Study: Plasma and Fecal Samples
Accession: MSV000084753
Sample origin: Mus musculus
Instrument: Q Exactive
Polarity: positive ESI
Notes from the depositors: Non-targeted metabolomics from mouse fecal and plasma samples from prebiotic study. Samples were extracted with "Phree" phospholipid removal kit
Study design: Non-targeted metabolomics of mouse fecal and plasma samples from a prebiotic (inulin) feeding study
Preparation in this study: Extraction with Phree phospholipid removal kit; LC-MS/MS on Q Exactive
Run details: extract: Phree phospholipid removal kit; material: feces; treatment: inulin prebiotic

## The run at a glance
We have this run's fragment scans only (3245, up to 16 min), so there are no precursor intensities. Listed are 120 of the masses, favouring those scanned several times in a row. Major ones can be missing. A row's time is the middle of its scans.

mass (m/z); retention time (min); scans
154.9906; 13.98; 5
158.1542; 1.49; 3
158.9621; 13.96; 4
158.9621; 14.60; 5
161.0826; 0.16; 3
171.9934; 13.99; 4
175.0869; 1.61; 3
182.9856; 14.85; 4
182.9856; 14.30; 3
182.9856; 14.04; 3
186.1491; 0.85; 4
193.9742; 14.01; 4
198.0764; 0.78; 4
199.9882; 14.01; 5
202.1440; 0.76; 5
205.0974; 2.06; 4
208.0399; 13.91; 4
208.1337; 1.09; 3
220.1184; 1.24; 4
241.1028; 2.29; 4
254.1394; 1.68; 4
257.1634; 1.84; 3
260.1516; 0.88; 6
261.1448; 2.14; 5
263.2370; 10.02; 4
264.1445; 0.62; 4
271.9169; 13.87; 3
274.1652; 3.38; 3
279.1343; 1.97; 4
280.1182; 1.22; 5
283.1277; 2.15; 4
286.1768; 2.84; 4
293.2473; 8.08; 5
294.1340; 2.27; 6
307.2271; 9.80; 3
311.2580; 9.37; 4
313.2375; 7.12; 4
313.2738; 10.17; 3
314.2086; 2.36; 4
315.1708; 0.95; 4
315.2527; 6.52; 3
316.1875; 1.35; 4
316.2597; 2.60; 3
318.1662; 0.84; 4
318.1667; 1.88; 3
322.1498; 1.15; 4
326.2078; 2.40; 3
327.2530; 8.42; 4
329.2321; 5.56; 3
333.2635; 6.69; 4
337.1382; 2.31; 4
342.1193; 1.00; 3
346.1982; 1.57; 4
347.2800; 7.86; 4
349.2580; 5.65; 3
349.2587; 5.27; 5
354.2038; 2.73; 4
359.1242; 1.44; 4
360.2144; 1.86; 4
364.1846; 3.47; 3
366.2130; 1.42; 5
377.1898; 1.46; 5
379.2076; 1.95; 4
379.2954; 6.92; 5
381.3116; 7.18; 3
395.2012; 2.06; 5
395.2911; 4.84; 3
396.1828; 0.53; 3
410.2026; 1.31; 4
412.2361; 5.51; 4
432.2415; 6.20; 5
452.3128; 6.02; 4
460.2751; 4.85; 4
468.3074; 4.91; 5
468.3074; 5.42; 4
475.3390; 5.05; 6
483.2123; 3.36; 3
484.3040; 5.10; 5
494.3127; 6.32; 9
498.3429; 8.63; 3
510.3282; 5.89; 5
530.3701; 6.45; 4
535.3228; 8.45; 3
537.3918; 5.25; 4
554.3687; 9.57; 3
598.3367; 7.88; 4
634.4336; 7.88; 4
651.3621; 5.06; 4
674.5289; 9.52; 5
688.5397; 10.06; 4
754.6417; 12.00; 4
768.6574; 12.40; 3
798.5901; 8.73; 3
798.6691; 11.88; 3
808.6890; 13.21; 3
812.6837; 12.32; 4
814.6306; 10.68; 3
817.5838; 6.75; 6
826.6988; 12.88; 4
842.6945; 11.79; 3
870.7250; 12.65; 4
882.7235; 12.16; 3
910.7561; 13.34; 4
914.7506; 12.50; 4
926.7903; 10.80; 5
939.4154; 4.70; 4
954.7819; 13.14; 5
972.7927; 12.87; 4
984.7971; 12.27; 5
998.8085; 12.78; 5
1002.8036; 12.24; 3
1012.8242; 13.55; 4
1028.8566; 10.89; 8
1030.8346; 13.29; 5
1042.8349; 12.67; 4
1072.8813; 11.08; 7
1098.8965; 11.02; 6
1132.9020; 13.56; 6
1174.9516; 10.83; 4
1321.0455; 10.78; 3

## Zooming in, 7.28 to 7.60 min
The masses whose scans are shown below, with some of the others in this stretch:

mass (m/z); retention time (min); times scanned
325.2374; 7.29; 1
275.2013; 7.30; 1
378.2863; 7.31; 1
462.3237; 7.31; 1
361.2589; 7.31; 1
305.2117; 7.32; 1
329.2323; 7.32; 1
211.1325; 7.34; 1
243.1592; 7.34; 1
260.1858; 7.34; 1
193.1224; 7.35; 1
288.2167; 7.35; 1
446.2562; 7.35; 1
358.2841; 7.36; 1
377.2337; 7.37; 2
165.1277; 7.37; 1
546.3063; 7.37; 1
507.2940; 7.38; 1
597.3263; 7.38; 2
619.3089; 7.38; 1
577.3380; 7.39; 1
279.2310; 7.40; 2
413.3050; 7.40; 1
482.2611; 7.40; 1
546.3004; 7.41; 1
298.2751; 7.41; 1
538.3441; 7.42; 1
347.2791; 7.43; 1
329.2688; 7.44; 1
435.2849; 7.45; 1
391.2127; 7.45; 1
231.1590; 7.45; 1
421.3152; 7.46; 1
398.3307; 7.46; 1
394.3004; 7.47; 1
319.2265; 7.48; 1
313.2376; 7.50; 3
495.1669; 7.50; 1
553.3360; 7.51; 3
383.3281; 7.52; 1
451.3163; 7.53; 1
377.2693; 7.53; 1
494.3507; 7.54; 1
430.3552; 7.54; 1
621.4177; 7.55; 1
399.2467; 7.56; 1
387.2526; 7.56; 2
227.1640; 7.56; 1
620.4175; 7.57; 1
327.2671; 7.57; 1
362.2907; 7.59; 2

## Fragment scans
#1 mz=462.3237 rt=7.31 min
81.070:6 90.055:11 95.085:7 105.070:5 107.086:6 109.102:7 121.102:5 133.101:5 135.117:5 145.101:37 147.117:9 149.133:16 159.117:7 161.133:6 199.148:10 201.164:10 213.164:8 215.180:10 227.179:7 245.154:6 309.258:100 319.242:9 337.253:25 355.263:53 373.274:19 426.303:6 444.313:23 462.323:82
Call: Fragment formulas: 444.313 C27H42NO4+, 373.274 C24H37O3+, 355.263 C24H35O2+, 337.253 C24H33O+, 309.258 C23H33+, 145.101 C11H13+. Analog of methyl (3alpha)-3-hydroxy-12-oxocholan-24-oate (COC(=O)CCC(C)C1CCC2C3CCC4CC(O)CCC4(C)C3CC(=O)C12C); mass difference +57.0215, +C2H3NO. Formula C27H43NO5, [M+H]+.

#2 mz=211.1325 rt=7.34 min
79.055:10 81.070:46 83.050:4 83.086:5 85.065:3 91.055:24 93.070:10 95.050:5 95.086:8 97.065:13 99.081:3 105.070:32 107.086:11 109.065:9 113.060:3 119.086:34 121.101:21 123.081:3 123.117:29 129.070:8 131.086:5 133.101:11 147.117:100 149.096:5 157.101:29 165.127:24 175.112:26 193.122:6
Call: Mass differences fit 2 H2O to 175.112, CH2O2 to 165.127, 3 H2O to 157.101, CH2O2 + H2O to 147.117. Fragment formulas: 147.117 C11H15+, 119.086 C9H11+, 81.070 C6H9+. A weak lead: FA 12:2;O2, C12H20O4, [M+H-H2O]+. Estimated probability 0.50.

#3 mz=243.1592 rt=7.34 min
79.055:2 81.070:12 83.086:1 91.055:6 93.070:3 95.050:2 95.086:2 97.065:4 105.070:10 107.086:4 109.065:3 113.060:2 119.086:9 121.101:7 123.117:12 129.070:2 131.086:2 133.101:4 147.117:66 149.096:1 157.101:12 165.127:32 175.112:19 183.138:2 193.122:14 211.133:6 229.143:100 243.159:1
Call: Composition C13H23O4+; not identified further. Estimated probability 1.00.

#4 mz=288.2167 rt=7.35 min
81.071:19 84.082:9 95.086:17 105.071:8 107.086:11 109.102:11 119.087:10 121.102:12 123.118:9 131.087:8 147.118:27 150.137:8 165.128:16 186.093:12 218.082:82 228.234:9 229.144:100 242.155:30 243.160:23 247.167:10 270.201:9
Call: Mass differences fit C2H7N to 243.160, C3H9N to 229.144. Fragments: 243.160 C13H23O4+, 229.144 C12H21O4+, 147.118 C11H15+, 81.071 C6H9+. Tentative composition C15H30NO4+. Estimated probability 0.59.
Candidates for C15H30NO4 [M]+, with the chance of each:
0.12 2-(9-carboxynonanoyloxy)ethyl-trimethylazanium, C[N+](C)(C)CCOC(=O)CCCCCCCCC(=O)O (in silico)
0.88 other

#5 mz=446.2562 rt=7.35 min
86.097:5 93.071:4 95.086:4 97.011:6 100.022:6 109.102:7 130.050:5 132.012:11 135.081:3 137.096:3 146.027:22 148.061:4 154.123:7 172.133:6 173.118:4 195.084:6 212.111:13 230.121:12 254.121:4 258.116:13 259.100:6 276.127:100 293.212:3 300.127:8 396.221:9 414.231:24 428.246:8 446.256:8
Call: Mass differences fit CH4O to 414.231. Tentative formulas, best first: C22H40NO6S+ 0.58. Top candidate: [M+H]+ of C22H39NO6S. Under C22H40NO6S+: fragments: 414.231 C21H36NO5S+, 276.127 C12H22NO4S+, 212.111 C11H18NOS+, 146.027 C5H8NO2S+.

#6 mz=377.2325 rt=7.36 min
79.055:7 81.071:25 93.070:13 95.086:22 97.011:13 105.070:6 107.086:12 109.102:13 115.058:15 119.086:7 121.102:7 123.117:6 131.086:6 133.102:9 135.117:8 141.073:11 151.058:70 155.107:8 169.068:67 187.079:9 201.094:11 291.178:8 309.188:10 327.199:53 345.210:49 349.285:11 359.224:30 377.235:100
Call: Mass differences fit H2O to 359.224. Tentative composition C22H33O5+. Some main peaks are unassigned, so the spectrum may be mixed.

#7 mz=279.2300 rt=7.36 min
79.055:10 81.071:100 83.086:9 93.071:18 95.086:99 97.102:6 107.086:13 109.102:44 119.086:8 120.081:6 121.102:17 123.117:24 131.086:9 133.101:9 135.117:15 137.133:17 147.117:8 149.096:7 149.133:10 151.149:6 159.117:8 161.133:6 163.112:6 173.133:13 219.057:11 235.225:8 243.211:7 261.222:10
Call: Fragment formulas: 123.117 C9H15+, 121.102 C9H13+, 109.102 C8H13+, 95.086 C7H11+, 93.071 C7H9+, 81.071 C6H9+. Likely formula C18H30O2 ([M+H]+, ion C18H31O2+). Estimated probability 0.70.

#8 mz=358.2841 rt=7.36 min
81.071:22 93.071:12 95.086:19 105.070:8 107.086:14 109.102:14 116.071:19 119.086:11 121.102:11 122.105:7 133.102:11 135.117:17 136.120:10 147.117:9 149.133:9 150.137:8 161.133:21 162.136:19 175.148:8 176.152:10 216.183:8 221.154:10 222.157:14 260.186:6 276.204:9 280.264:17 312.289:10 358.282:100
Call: Fragments with one fitting formula: 161.133 C12H17+, 135.117 C10H15+, 116.071 C5H10NO2+, 95.086 C7H11+, 81.071 C6H9+.

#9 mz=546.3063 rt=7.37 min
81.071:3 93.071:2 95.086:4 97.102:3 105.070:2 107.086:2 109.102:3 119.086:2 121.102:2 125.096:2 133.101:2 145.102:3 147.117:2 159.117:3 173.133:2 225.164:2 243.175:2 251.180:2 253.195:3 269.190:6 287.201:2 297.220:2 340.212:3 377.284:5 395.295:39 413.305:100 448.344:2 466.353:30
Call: Peaks explained: 466.353 C27H48NO5+, 269.190 C19H25O+, 95.086 C7H11+. Composition C27H48NO8S+; not identified further.

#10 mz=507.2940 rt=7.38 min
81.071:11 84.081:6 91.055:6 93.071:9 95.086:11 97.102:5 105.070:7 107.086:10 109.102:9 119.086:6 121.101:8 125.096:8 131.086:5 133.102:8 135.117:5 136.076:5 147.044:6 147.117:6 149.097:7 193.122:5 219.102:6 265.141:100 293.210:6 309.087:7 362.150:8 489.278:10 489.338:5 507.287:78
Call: Fragments with one fitting formula: 109.102 C8H13+, 107.086 C8H11+, 95.086 C7H11+, 93.071 C7H9+, 81.071 C6H9+.

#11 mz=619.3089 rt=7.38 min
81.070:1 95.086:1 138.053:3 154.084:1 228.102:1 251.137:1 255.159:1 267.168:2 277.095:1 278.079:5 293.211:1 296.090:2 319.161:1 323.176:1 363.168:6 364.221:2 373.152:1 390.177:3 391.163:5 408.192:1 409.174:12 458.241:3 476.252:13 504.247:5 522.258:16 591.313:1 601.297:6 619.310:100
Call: Mass differences fit H2O to 601.297. Fragments with one fitting formula: 81.070 C6H9+.

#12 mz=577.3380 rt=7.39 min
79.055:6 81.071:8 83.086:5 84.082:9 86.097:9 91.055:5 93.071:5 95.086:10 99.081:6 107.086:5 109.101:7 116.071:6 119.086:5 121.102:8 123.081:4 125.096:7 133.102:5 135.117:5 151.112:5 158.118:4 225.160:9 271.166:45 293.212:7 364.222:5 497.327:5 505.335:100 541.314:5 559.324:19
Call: Fragments with one fitting formula: 121.102 C9H13+, 95.086 C7H11+, 86.097 C5H12N+, 84.082 C5H10N+, 81.071 C6H9+.

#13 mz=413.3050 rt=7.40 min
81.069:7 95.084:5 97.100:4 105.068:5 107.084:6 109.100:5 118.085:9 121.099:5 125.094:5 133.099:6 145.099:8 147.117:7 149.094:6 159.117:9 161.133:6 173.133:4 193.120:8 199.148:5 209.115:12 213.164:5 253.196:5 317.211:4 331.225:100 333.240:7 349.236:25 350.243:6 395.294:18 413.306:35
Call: Mass differences fit H2O to 395.294. Composition C27H41O3+; not identified further. A better scan would help confirm this.

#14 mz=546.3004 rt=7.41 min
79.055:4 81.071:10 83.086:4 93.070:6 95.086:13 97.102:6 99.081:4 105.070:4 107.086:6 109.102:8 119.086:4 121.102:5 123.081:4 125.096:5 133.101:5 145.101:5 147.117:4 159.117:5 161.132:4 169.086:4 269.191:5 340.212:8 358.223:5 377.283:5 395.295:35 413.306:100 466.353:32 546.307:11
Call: Fragments with one fitting formula: 109.102 C8H13+, 97.102 C7H13+, 95.086 C7H11+, 93.070 C7H9+, 81.071 C6H9+.

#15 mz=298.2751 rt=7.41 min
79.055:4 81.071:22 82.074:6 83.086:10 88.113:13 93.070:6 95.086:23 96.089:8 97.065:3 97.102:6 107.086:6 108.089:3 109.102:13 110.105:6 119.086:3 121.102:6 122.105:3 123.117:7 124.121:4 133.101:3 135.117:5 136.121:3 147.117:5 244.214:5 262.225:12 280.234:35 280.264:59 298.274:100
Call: Assigned ions: 280.264 C18H34NO+, 95.086 C7H11+. Composition C18H36NO2+; not identified further. Estimated probability 0.97.

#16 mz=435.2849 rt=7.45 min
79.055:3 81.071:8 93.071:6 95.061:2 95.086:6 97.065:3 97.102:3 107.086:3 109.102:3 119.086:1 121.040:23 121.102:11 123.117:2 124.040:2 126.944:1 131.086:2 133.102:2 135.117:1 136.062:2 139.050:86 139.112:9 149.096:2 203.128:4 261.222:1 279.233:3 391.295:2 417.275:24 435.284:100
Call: Assigned product ions: 417.275 C24H37N2O4+, 139.050 C6H7N2O2+, 121.040 C6H5N2O+. Composition C24H39N2O5+; not identified further. Estimated probability 0.97.

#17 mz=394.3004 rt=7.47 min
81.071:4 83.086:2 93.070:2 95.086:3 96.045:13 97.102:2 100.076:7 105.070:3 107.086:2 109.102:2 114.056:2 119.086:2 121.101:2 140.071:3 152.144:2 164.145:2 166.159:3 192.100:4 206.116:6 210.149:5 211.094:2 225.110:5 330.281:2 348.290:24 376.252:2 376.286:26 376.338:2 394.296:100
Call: Fragments with one fitting formula: 166.159 C11H20N+, 100.076 C5H10NO+, 96.045 C5H6NO+, 95.086 C7H11+, 81.071 C6H9+.

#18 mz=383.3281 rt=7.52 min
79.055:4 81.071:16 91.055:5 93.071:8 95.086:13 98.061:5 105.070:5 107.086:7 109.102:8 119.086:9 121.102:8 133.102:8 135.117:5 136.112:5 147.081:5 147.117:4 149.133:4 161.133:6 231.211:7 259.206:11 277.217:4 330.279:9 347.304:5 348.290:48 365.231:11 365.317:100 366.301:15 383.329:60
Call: Peaks explained: 365.317 C22H41N2O2+, 348.290 C22H38NO2+, 81.071 C6H9+. Likely formula C22H42N2O3 ([M+H]+, ion C22H43N2O3+). Estimated probability 0.92.

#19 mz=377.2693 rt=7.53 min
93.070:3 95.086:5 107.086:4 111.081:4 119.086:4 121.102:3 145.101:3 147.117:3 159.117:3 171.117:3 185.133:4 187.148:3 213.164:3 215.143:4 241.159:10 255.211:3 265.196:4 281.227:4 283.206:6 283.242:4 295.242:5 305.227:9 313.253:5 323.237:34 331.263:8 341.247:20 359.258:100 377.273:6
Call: Assigned product ions: 359.258 C23H35O3+, 341.247 C23H33O2+, 331.263 C22H35O2+, 323.237 C23H31O+, 305.227 C23H29+, 283.206 C20H27O+. Composition C23H37O4+; not identified further. Estimated probability 1.00.

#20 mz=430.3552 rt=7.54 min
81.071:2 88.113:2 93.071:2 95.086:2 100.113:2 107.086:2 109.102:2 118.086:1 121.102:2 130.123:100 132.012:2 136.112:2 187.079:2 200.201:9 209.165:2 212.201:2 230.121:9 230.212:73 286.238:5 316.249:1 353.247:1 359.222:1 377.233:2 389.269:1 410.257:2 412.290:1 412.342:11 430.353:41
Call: Tentative composition C24H48NO5+. A better scan would help confirm this. Estimated probability 0.62.

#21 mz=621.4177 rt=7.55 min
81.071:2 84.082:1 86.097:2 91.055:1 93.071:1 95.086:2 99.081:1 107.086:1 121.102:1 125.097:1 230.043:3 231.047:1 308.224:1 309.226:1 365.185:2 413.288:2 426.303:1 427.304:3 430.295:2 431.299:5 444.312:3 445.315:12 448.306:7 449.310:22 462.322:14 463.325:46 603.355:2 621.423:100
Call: [M+Na]+ of C30H62O11; probably PPG (10), CC(O)COC(C)COC(C)COC(C)COC(C)COC(C)COC(C)COC(C)COC(C)COC(C)CO or a near isomer. Estimated probability 0.84. Likely class: Organooxygen compounds. Another ion of the same compound would help confirm this.

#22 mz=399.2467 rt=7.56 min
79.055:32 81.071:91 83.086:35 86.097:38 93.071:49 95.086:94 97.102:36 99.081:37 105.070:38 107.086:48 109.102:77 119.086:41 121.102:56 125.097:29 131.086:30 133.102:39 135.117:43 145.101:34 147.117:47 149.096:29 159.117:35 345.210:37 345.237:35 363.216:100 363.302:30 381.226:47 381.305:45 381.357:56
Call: Fragments with one fitting formula: 121.102 C9H13+, 109.102 C8H13+, 95.086 C7H11+, 93.071 C7H9+, 81.071 C6H9+.

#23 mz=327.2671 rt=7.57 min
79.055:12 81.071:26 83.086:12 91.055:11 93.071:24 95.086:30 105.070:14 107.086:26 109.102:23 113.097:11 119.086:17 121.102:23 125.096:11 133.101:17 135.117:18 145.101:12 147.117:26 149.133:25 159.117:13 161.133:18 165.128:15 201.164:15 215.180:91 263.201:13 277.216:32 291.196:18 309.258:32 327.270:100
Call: Tentative composition C23H35O+. A better scan would help confirm this. Estimated probability 0.89.
Candidates for C23H34O [M+H]+, with the chance of each:
0.06 C=C1C=CCC23CCC4C(CCC5CC(O)CCC54C)C2CCC13
0.05 C#CC(C)C1CCC2C3CC=C4CC(O)CCC4(C)C3CCC12C
0.03 CC1CC(O)CC2CCC3=C4CCC5CCCCC5C4=CCC3C12
0.86 other

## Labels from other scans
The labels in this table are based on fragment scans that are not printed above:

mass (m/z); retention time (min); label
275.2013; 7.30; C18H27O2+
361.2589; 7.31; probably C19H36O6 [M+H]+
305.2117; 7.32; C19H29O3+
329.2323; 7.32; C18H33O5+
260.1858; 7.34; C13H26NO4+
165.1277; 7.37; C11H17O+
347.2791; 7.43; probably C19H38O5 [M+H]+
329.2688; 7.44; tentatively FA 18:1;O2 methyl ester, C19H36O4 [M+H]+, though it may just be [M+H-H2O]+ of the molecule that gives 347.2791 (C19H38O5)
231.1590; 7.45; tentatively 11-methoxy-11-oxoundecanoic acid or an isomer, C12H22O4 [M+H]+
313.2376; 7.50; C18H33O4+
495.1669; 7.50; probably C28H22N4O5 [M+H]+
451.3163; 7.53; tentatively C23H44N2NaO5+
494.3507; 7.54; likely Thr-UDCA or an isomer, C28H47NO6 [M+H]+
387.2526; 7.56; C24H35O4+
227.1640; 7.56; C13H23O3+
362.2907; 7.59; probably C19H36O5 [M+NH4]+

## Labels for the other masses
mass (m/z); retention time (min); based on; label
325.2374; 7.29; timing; probably [M+H-2H2O]+ of the molecule that gives 361.2589 (C19H36O6)
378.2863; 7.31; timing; probably [M+NH4]+ of the molecule that gives 361.2589 (C19H36O6)
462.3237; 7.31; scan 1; probably C27H43NO5 [M+H]+
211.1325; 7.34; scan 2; tentatively FA 12:2;O2, C12H20O4 [M+H-H2O]+
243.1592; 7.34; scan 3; C13H23O4+
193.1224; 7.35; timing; probably [M+H-2H2O]+ of the molecule that gives 211.1325 (tentatively FA 12:2;O2)
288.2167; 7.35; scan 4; tentatively C15H30NO4+
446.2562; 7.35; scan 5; not assigned
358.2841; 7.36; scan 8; not assigned
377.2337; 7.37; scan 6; tentatively C22H33O5+ (the spectrum may be mixed)
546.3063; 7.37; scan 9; probably C27H48NO8S+
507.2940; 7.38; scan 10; not assigned
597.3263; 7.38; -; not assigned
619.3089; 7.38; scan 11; not assigned
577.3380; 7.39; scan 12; not assigned
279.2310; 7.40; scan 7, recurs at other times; probably C18H30O2 [M+H]+ (perhaps background, or a peak's tail)
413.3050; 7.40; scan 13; probably C27H41O3+
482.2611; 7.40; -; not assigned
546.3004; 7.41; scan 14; not assigned
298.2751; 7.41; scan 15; C18H36NO2+
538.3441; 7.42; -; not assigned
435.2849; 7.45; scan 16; C24H39N2O5+
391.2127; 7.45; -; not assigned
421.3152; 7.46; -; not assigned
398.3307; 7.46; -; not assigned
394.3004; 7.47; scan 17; not assigned
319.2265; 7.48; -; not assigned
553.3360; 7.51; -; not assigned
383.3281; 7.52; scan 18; probably C22H42N2O3 [M+H]+
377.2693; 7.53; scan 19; C23H37O4+
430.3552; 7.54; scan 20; tentatively C24H48NO5+
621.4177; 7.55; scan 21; likely PPG (10) or an isomer, C30H62O11 [M+Na]+, usually a lab contaminant
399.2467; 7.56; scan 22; not assigned
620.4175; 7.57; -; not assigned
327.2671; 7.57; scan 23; tentatively C23H35O+

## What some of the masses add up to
- At 7.31 min, 3 masses probably come from one molecule, C19H36O6: 361.2589 [M+H]+, 378.2863 [M+NH4]+ and 325.2374 [M+H-2H2O]+.
- At 7.34 min, 2 masses probably come from one molecule, tentatively FA 12:2;O2 (C12H20O4): 211.1325 [M+H-H2O]+ and 193.1224 [M+H-2H2O]+.